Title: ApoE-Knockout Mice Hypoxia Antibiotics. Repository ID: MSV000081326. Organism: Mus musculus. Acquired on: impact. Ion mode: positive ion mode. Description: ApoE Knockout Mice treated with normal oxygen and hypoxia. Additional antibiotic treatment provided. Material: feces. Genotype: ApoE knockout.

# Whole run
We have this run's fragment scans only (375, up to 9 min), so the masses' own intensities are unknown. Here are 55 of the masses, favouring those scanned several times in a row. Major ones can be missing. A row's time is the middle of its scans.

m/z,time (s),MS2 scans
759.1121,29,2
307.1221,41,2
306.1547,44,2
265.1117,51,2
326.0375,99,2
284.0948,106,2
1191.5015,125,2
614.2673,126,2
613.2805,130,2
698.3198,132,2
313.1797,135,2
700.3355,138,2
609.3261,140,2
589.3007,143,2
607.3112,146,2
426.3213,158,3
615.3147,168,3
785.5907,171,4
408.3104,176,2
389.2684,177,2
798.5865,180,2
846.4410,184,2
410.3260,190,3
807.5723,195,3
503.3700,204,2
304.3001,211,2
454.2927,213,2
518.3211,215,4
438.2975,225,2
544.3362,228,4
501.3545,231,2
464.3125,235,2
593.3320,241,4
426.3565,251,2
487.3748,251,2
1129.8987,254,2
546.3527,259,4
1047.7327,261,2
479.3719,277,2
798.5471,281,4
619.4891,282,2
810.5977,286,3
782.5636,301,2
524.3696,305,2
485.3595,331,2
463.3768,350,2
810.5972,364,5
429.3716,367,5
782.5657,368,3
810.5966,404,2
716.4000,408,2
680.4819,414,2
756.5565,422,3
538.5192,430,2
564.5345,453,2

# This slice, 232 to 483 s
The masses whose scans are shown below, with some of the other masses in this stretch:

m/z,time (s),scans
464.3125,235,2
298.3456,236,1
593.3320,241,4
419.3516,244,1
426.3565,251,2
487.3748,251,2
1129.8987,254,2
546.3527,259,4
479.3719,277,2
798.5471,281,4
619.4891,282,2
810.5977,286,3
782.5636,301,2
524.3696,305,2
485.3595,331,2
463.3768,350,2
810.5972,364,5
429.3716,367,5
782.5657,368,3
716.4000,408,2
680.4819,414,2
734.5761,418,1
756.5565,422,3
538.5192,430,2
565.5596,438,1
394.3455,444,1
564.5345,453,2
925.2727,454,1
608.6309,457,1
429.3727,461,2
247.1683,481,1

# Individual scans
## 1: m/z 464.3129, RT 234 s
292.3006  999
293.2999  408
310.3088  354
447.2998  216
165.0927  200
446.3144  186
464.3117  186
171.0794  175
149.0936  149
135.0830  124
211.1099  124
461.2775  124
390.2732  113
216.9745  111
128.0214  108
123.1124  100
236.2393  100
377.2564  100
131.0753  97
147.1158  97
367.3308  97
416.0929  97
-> Best ion formula, uncertain: C23H47NO6P+.
Fragment ions:
- 147.1158 = C11H15+
- 165.0927 = C10H13O2+
- 236.2393 = C16H30N+
- 292.3006 = C20H38N+
- 310.3088 = C20H40NO+
- 390.2732 = C20H41NO4P+ loss of C3H6O2
- 464.3117 = C23H47NO6P+ (precursor)

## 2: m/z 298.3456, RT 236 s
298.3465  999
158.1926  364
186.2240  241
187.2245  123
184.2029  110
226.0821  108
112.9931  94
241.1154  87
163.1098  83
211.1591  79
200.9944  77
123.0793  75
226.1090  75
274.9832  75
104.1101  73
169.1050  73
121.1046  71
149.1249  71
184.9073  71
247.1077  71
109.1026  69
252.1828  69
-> Composition C20H44N+; not identified further. A better scan would help confirm this.

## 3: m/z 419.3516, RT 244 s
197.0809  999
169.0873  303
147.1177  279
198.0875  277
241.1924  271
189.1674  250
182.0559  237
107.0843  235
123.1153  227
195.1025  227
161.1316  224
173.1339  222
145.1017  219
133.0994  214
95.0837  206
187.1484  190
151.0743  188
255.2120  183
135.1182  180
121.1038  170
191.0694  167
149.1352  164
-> Best ion formula, uncertain: C27H47O3+. Some main peaks are unassigned, so the spectrum may be mixed.

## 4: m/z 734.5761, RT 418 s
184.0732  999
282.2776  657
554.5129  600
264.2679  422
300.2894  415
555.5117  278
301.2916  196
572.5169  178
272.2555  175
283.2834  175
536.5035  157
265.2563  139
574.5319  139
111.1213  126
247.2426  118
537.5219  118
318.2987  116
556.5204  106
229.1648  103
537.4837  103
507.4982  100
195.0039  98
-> Losses from the precursor: C6H12O6 to 554.5129.

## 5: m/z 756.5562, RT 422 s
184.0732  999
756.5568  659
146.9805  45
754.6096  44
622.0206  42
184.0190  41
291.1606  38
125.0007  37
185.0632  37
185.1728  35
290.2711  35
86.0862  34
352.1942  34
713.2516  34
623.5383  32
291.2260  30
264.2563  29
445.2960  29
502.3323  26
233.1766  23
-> Likely formula C42H78NO8P ([M+H]+, ion C42H79NO8P+). Likely class: Glycerophospholipids.
Fragment ions:
- 184.0732 = C5H15NO4P+
- 756.5568 = C42H79NO8P+ (precursor)

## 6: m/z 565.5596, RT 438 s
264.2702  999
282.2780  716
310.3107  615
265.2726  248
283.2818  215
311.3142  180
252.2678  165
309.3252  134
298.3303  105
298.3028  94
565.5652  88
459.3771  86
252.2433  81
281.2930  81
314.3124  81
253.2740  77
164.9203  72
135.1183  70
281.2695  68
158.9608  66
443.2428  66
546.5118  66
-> Tentatively N-[2-(hexadecanoylamino)ethyl]octadecanamide, CCCCCCCCCCCCCCCCCC(=O)NCCNC(=O)CCCCCCCCCCCCCCC or a related isomer (C36H72N2O2, [M+H]+).
Fragment ions:
- 135.1183 = C10H15+
- 252.2678 = C17H34N+
- 264.2702 = C18H34N+
- 281.2930 = C18H37N2+
- 282.2780 = C18H36NO+
- 309.3252 = C20H41N2+
- 310.3107 = C20H40NO+
- 565.5652 = C36H73N2O2+ (precursor)

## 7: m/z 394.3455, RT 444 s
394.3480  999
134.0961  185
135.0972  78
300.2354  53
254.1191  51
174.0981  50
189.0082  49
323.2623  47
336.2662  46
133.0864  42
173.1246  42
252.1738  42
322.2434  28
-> Composition C28H44N+; not identified further. A better scan would help confirm this.

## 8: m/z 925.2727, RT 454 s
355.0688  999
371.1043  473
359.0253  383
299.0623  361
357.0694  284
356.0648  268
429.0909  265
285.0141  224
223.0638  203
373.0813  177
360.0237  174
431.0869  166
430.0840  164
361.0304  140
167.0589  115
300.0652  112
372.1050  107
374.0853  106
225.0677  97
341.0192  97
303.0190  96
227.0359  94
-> Likely siloxane background ion.

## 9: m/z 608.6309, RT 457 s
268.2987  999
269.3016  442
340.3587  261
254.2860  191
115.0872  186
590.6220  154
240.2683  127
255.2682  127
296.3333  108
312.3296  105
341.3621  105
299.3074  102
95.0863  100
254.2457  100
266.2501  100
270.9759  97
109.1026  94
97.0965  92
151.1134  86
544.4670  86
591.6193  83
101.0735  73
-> Best ion formula, uncertain: C40H82NO2+.
Candidates for C40H81NO2 [M+H]+, with the chance of each:
- N-[(2S,3R)-3-hydroxyoctadecan-2-yl]docosanamide, CCCCCCCCCCCCCCCCCCCCCC(=O)NC(C)C(O)CCCCCCCCCCCCCCC, p=0.16
- not listed, p=0.84
Fragment ions:
- 95.0863 = C7H11+
- 109.1026 = C8H13+
- 151.1134 = C10H15O+
- 240.2683 = C16H34N+
- 254.2457 = C16H32NO+
- 254.2860 = C17H36N+
- 255.2682 = C17H35O+
- 266.2501 = C17H32NO+
- 268.2987 = C18H38N+
- 296.3333 = C20H42N+
- 340.3587 = C22H46NO+
- 590.6220 = C40H80NO+ loss of H2O

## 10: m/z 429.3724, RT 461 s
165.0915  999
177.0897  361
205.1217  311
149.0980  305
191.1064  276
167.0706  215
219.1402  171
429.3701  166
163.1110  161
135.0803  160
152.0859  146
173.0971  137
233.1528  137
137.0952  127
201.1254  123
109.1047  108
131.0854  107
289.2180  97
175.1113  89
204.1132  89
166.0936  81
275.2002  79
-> Composition C29H49O2+; not identified further. A better scan would help confirm this.
Fragment ions:
- 131.0854 = C10H11+
- 135.0803 = C9H11O+
- 137.0952 = C9H13O+
- 163.1110 = C11H15O+
- 165.0915 = C10H13O2+
- 173.0971 = C12H13O+
- 175.1113 = C12H15O+
- 177.0897 = C11H13O2+
- 191.1064 = C12H15O2+
- 205.1217 = C13H17O2+
- 219.1402 = C14H19O2+
- 233.1528 = C15H21O2+
- 275.2002 = C18H27O2+
- 289.2180 = C19H29O2+
- 429.3701 = C29H49O2+ (precursor)

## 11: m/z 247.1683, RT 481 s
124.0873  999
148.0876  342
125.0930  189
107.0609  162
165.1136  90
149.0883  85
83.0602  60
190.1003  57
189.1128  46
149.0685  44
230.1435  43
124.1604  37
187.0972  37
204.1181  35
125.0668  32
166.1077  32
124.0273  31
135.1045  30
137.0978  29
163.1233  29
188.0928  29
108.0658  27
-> Best ion formula, uncertain: C12H19N6+. A better scan would help confirm this.
Fragment ions:
- 83.0602 = C4H7N2+
- 107.0609 = C6H7N2+
- 124.0873 = C6H10N3+
- 148.0876 = C8H10N3+ loss of C4H9N3
- 165.1136 = C8H13N4+ loss of C4H6N2
- 189.1128 = C10H13N4+ loss of C2H6N2

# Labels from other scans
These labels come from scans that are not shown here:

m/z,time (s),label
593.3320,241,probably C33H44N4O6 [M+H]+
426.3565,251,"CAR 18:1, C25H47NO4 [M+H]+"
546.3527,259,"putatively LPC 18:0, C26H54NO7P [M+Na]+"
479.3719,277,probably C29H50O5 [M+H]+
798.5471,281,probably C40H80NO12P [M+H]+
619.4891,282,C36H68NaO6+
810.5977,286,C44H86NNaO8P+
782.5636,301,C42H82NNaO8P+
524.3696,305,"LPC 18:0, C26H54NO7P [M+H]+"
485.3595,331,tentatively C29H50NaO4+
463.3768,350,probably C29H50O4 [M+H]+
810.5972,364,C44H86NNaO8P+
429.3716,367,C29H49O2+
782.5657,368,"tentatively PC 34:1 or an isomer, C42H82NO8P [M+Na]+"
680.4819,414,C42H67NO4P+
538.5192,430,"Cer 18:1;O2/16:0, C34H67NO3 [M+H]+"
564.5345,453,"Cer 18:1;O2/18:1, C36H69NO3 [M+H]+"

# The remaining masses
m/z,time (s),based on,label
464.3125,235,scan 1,tentatively C23H47NO6P+
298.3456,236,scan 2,probably C20H44N+
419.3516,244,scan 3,tentatively C27H47O3+ (the spectrum may be mixed)
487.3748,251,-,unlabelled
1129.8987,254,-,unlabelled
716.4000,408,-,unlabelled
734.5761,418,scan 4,unlabelled
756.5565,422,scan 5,probably C42H78NO8P [M+H]+
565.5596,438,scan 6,"tentatively N-[2-(hexadecanoylamino)ethyl]octadecanamide or an isomer, C36H72N2O2 [M+H]+, usually a lab contaminant"
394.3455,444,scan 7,probably C28H44N+
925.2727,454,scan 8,probably a siloxane background ion
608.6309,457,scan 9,tentatively C40H82NO2+
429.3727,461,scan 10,probably C29H49O2+
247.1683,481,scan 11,tentatively C12H19N6+